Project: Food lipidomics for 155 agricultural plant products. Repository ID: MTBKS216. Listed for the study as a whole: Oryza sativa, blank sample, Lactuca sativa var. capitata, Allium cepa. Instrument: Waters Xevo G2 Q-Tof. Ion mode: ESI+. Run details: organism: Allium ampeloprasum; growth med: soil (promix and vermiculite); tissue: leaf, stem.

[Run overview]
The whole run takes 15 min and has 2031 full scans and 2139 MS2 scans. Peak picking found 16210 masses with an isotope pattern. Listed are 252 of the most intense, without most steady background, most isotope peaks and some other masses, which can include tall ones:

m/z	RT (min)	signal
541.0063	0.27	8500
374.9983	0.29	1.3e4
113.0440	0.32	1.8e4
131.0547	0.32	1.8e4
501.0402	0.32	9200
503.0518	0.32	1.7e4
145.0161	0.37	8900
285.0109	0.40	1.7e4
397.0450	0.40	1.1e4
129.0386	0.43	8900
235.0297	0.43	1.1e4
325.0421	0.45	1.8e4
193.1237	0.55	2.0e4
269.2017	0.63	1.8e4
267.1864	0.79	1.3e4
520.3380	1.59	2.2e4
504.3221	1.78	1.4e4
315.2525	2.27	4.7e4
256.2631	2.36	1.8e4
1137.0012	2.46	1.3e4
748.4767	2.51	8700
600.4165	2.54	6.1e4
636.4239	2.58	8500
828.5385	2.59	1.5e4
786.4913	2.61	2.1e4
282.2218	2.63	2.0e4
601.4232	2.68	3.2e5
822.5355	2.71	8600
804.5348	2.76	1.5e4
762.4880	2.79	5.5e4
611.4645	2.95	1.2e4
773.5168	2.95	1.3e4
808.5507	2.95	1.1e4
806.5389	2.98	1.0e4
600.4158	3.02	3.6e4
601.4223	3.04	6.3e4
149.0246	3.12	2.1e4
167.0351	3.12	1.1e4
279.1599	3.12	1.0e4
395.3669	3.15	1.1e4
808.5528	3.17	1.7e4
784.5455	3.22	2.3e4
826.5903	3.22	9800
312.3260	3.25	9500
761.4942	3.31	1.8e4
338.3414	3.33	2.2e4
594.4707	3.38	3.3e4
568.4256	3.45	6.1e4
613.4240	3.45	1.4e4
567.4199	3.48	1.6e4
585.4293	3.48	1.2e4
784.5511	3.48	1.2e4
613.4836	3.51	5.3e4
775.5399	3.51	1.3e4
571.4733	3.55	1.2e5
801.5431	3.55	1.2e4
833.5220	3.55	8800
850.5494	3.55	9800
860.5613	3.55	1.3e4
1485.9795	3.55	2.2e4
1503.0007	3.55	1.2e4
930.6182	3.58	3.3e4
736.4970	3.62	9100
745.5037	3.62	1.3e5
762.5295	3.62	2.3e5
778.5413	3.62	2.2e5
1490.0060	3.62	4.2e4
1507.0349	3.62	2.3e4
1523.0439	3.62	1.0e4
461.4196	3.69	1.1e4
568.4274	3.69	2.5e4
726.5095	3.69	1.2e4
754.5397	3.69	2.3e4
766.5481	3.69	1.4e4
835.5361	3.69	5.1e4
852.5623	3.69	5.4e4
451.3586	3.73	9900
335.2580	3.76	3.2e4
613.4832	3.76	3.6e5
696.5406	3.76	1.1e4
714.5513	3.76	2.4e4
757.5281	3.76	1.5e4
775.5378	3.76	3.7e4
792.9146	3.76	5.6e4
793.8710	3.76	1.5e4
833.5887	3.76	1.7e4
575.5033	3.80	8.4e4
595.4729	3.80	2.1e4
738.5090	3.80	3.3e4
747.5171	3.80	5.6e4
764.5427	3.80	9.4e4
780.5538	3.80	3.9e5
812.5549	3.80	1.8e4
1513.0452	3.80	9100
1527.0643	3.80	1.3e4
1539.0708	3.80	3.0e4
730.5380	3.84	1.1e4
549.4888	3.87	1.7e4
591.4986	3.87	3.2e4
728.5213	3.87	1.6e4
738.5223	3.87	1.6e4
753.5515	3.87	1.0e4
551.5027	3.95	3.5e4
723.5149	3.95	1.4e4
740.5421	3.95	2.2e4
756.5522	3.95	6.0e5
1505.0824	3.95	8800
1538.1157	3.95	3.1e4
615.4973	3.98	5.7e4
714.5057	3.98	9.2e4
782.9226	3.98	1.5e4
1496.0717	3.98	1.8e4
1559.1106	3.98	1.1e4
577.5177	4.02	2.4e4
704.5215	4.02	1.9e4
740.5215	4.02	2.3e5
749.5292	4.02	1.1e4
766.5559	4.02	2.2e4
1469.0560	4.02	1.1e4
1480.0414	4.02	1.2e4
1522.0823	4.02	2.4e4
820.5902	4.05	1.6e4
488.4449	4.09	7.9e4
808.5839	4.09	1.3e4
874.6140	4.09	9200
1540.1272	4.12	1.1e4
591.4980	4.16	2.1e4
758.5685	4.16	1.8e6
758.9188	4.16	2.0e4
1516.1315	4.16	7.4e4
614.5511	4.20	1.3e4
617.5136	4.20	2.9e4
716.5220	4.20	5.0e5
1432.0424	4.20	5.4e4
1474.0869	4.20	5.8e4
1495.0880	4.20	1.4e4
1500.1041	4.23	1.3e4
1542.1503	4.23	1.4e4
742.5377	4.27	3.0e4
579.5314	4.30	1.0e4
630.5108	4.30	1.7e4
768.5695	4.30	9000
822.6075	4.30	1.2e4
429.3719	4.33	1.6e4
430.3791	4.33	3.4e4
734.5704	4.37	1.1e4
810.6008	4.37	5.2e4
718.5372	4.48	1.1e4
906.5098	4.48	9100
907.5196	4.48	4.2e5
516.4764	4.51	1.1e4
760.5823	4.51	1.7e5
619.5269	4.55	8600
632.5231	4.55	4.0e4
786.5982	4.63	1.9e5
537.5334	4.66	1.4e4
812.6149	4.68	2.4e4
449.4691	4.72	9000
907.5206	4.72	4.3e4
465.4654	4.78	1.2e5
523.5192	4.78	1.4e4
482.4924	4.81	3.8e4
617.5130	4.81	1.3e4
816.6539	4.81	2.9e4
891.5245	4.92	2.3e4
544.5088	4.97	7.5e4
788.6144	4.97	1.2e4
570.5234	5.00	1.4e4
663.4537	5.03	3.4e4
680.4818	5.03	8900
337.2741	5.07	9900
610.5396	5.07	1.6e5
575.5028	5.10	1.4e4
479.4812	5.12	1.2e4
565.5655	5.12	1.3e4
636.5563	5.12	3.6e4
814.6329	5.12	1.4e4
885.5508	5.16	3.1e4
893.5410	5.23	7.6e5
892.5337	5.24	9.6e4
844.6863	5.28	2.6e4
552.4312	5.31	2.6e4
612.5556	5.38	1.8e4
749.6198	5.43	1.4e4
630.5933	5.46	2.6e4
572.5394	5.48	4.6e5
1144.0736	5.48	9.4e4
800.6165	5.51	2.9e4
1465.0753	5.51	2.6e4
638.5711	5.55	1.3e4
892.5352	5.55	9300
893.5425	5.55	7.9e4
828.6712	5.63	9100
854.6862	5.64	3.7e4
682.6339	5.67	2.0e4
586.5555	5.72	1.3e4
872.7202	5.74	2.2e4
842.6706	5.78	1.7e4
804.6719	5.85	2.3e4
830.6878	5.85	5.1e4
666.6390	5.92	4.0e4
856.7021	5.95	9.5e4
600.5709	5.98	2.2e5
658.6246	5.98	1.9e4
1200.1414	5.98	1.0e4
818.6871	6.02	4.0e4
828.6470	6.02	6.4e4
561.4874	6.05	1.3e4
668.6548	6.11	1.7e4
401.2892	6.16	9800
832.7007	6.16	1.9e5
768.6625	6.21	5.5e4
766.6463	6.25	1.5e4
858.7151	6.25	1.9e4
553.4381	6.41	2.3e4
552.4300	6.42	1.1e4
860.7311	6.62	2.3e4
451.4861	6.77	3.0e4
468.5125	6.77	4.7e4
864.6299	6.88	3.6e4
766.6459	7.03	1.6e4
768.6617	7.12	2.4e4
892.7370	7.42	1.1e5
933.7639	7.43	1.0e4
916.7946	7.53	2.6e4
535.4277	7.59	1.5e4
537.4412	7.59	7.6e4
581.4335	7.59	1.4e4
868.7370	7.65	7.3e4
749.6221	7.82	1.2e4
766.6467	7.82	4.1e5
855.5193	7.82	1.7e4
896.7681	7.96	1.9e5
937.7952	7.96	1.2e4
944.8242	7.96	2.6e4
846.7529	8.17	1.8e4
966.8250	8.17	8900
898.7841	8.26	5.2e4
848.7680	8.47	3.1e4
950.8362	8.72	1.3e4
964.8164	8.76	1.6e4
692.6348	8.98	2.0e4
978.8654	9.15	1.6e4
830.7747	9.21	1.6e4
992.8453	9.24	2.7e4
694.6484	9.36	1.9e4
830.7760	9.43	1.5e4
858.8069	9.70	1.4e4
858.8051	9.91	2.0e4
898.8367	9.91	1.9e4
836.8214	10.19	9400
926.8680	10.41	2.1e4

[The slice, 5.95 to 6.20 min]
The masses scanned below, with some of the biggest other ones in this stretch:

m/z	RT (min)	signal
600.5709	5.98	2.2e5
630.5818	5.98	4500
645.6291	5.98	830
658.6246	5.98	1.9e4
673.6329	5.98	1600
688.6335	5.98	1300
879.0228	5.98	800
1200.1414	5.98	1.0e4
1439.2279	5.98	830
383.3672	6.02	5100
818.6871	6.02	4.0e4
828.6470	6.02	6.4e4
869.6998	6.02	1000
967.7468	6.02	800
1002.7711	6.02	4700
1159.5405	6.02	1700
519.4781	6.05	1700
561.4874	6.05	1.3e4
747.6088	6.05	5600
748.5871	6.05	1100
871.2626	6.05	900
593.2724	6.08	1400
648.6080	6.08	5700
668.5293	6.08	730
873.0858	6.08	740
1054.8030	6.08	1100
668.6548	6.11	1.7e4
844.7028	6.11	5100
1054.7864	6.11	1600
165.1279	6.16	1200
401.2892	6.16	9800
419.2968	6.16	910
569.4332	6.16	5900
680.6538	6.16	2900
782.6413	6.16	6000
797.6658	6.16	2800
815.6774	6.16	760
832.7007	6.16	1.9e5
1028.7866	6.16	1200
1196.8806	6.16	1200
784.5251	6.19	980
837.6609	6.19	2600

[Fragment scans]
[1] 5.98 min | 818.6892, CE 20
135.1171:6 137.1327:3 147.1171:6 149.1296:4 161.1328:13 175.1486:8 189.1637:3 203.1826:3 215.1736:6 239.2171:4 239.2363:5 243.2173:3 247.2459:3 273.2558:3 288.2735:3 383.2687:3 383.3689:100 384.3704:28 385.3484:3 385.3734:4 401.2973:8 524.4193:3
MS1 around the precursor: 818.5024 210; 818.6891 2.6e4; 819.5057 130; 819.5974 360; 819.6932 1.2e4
[M+NH4]+ of C50H88O7; a weak lead is CCCCCCCCCCCCCCCC(=O)OCC1OC(OC2CCC3(C)C(=CCC4C3CCC3(C)C(C(C)CCC(C)C(C)C)CCC43)C2)C(O)C(O)C1O or something close to it. Confidence 0.53. Class: Steroids and steroid derivatives.

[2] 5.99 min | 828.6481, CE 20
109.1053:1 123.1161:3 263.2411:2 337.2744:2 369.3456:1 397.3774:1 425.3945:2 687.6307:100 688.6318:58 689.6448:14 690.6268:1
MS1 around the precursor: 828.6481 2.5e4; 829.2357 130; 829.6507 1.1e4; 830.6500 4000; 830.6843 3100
phosphatidylethanolamine; PE 42:2; C47H90NO8P; [M+H]+.

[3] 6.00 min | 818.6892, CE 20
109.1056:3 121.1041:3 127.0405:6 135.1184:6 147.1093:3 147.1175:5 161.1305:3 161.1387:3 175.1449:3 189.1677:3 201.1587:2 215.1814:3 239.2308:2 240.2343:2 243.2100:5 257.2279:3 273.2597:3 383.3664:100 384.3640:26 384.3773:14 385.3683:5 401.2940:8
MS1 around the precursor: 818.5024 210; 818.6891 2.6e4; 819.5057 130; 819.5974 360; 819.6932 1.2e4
Composition C50H92NO7+; not identified further. Confidence 0.98. Class: Steroids and steroid derivatives.

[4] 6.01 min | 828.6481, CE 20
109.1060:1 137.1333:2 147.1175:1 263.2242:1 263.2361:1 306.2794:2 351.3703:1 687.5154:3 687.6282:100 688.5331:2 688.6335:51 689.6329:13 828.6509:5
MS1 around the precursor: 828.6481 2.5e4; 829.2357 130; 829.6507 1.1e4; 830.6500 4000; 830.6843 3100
PE 42:2, C47H90NO8P, [M+H]+; phosphatidylethanolamine by its class-specific fragments.

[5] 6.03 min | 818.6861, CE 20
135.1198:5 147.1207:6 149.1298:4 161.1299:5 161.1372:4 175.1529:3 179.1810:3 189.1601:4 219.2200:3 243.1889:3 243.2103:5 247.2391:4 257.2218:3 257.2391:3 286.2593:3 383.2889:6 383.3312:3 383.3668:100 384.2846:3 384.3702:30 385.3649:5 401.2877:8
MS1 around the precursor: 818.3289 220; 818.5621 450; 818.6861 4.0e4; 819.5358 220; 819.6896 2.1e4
Likely CCCCCCCCCCCCCCCC(=O)OCC1OC(OC2CCC3(C)C(=CCC4C3CCC3(C)C(C(C)CCC(C)C(C)C)CCC43)C2)C(O)C(O)C1O or a close isomer (C50H88O7, [M+NH4]+). Confidence 0.88. Class: Steroids and steroid derivatives. A better scan would help confirm this.
Candidates for C50H88O7 [M+NH4]+, with the chance of each:
CCCCCCCCCCCCCCCC(=O)OCC1OC(OC2CCC3(C)C(=CCC4C3CCC3(C)C(C(C)CCC(C)C(C)C)CCC43)C2)C(O)C(O)C1O, p=0.44
CCCCCCCCCCCCCCCC(=O)OCC1OC(OC2CCC3C(=CCC4C3CCC3(C)C(C(C)CCC(CC)C(C)C)CCC43)C2)C(O)C(O)C1O (in silico), p=0.04
CCCCCCCCCCCCCCCC(=O)OCC1OC(OC2CCC3(C)C(=CCC4C5CCC(C(C)CCC(CC)C(C)C)C5CCC43)C2)C(O)C(O)C1O (in silico), p=0.03
something else, p=0.49

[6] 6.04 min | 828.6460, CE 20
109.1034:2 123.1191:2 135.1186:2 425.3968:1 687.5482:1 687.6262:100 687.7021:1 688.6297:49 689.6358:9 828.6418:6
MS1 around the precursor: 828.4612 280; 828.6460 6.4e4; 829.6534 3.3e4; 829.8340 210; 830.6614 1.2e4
[M+H]+ of PE 42:2, C47H90NO8P (rule-based lipid annotation). Only the total of carbons and double bonds is known.

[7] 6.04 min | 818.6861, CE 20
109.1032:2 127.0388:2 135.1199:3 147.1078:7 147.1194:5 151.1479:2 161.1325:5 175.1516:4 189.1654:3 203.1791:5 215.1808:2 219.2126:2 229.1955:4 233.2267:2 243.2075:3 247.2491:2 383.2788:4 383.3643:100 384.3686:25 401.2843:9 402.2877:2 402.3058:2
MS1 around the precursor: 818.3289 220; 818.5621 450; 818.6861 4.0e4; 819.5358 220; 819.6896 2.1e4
Composition C50H92NO7+; not identified further. A better scan would help confirm this.

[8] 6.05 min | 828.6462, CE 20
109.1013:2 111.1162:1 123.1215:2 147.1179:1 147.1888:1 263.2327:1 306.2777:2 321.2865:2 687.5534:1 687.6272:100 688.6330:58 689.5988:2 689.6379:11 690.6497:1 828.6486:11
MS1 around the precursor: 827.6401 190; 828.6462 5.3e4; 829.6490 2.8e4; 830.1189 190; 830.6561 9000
Lipid: PE 42:2 (C47H90NO8P, [M+H]+). Sum composition; the individual chains are not resolved.

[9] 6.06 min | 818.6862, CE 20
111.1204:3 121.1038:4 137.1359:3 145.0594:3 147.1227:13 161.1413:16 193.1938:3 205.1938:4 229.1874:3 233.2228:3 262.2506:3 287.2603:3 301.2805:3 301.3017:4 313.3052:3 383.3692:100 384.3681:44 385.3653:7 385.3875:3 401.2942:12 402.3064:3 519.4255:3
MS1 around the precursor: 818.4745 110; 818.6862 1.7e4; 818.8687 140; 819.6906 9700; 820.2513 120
[M+NH4]+ of C50H88O7; a weak lead is CCCCCCCCCCCCCCCC(=O)OCC1OC(OC2CCC3(C)C(=CCC4C3CCC3(C)C(C(C)CCC(C)C(C)C)CCC43)C2)C(O)C(O)C1O or something close to it. Confidence 0.51.

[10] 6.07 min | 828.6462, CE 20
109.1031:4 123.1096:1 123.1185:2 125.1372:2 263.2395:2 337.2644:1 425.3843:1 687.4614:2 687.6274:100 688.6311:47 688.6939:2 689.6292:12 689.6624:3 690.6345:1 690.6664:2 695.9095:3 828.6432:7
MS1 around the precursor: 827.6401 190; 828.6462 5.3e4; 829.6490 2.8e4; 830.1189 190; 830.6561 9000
[M+H]+ of PE 42:2, C47H90NO8P (rule-based lipid annotation).

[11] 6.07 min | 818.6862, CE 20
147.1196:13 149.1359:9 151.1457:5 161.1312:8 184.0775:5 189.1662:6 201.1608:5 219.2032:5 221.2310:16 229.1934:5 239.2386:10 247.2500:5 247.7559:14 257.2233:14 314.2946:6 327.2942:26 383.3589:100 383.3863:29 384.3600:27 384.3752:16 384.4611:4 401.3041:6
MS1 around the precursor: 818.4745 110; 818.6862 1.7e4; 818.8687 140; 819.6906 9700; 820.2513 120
Composition C50H92NO7+; not identified further. A better scan would help confirm this. Some main peaks are unassigned, so the spectrum may be mixed.

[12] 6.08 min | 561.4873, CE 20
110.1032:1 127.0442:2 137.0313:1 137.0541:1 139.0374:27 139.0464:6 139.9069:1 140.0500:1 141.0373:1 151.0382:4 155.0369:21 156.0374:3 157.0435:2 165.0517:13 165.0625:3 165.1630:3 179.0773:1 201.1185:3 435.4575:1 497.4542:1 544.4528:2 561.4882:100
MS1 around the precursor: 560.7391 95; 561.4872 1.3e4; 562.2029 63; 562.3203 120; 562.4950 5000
Best ion formula, uncertain: C36H65O4+. A better scan would help confirm this.

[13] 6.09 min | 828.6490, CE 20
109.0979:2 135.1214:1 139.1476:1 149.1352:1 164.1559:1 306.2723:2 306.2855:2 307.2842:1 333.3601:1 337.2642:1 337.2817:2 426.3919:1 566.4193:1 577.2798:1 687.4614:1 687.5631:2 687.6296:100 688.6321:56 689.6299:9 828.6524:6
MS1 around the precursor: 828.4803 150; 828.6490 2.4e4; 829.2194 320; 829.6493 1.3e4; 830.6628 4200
[M+H]+ of PE 42:2, C47H90NO8P (rule-based lipid annotation). Sum composition; the individual chains are not resolved.

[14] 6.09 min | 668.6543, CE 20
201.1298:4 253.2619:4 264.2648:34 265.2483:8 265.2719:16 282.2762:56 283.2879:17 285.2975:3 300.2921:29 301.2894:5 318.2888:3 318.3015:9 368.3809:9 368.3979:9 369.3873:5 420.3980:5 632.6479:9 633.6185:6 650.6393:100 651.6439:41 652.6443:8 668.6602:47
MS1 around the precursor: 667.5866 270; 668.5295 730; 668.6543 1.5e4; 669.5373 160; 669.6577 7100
Composition C42H86NO4+; not identified further. A better scan would help confirm this.

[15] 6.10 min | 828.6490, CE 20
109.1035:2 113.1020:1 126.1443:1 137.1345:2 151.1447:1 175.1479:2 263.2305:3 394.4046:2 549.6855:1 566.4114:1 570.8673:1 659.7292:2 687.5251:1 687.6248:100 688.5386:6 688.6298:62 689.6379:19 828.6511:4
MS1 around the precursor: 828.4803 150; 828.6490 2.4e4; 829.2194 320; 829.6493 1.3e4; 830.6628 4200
phosphatidylethanolamine; PE 42:2; C47H90NO8P; [M+H]+. Only the total of carbons and double bonds is known.

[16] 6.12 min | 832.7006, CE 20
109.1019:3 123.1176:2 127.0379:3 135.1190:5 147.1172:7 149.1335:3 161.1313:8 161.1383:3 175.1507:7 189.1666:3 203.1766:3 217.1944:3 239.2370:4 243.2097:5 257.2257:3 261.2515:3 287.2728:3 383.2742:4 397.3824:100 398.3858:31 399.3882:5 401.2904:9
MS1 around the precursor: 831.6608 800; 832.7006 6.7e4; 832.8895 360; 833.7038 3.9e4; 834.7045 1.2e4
Putatively Sitoindoside I (C51H90O7, [M+NH4]+): CCCCCCCCCCCCCCCC(=O)OCC1OC(OC2CCC3(C)C(=CCC4C3CCC3(C)C(C(C)CCC(CC)C(C)C)CCC43)C2)C(O)C(O)C1O Chain isomers are possible. Class: Steroids and steroid derivatives.

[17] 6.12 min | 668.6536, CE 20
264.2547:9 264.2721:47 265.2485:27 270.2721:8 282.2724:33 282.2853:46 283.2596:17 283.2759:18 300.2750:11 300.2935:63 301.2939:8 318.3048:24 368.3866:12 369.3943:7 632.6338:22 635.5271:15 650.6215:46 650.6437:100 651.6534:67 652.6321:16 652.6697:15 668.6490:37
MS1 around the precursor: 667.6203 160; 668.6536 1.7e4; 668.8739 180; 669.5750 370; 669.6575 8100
Neutral losses: H2O to 650.6437, 2 H2O to 632.6338. Composition C42H86NO4+; not identified further. A better scan would help confirm this. Some main peaks are unassigned, so the spectrum may be mixed.

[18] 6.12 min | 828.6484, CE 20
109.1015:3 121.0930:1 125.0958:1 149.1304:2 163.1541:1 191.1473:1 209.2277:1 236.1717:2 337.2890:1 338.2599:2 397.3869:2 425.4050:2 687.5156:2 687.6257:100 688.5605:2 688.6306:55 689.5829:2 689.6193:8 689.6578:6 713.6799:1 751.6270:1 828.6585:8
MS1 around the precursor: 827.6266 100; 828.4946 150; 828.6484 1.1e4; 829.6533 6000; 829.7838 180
PE 42:2, C47H90NO8P, [M+H]+; phosphatidylethanolamine by its class-specific fragments. Sum composition; the individual chains are not resolved.

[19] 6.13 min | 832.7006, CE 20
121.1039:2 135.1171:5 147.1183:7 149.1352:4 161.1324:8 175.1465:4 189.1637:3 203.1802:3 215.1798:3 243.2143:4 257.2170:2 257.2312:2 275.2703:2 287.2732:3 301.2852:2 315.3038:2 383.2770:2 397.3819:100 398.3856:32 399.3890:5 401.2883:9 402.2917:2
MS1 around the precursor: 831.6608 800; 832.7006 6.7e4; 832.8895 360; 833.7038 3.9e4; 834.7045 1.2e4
C51H90O7, seen as [M+NH4]+. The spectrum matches Sitoindoside I, CCCCCCCCCCCCCCCC(=O)OCC1OC(OC2CCC3(C)C(=CCC4C3CCC3(C)C(C(C)CCC(CC)C(C)C)CCC43)C2)C(O)C(O)C1O (MSI level 2). Branching and double-bond position are not determined by this spectrum. Compound class: Lipids and lipid-like molecules / Steroids and steroid derivatives.

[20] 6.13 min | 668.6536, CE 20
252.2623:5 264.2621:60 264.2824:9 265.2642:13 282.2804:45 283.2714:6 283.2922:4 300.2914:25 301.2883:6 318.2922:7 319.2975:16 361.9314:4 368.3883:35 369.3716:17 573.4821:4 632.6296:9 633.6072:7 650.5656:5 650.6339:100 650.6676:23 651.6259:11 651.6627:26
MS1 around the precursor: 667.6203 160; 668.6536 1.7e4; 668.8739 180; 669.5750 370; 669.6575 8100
Neutral losses: NH3 to 651.6259. Composition C42H86NO4+; not identified further. A better scan would help confirm this.

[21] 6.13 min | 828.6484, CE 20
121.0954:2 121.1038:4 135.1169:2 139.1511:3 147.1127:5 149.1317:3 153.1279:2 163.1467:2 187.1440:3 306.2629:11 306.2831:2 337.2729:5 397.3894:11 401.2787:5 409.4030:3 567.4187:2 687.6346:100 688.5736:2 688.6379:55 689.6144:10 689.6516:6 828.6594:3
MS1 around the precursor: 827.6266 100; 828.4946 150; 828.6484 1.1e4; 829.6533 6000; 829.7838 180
Lipid: PE 42:2 (C47H90NO8P, [M+H]+). Only the total of carbons and double bonds is known.

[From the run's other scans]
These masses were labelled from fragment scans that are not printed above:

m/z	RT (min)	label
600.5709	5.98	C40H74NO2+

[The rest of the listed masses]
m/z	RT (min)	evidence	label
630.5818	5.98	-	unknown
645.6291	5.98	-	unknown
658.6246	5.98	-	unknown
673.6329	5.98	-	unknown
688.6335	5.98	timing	probably an in-source fragment of the molecule that gives 828.6470 (PE 42:2)
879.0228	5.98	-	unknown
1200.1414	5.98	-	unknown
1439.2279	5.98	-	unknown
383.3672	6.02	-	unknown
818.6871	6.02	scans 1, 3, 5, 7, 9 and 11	likely CCCCCCCCCCCCCCCC(=O)OCC1OC(OC2CCC3(C)C(=CCC4C3CCC3(C)C(C(C)CCC(C)C(C)C)CCC43)C2)C(O)C(O)C1O or an isomer, C50H88O7 [M+NH4]+
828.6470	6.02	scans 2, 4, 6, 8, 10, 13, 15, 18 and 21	PE 42:2, C47H90NO8P [M+H]+
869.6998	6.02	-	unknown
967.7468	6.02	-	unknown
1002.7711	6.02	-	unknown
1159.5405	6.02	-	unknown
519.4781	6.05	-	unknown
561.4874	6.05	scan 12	tentatively C36H65O4+
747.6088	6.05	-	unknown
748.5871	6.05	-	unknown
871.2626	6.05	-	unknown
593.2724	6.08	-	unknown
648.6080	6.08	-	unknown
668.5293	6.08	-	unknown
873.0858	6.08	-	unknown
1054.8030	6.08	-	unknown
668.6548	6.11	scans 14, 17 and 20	probably C42H86NO4+
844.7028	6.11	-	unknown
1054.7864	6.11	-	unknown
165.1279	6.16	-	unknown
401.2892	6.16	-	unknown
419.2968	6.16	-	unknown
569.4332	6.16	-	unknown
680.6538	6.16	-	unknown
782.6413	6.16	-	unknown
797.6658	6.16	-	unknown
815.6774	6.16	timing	probably [M+H]+ of the molecule that gives 832.7007 (putatively Sitoindoside I or an isomer)
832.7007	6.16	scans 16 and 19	putatively Sitoindoside I or an isomer, C51H90O7 [M+NH4]+
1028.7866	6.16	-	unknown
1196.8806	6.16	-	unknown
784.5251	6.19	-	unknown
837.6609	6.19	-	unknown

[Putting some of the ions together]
- At 6.02 min, 2 masses probably come from one molecule, PE 42:2 (C47H90NO8P): 828.6470 [M+H]+ and 688.6335 fragment.
- At 6.16 min, 2 masses probably come from one molecule, putatively Sitoindoside I or an isomer (C51H90O7): 832.7007 [M+NH4]+ and 815.6774 [M+H]+.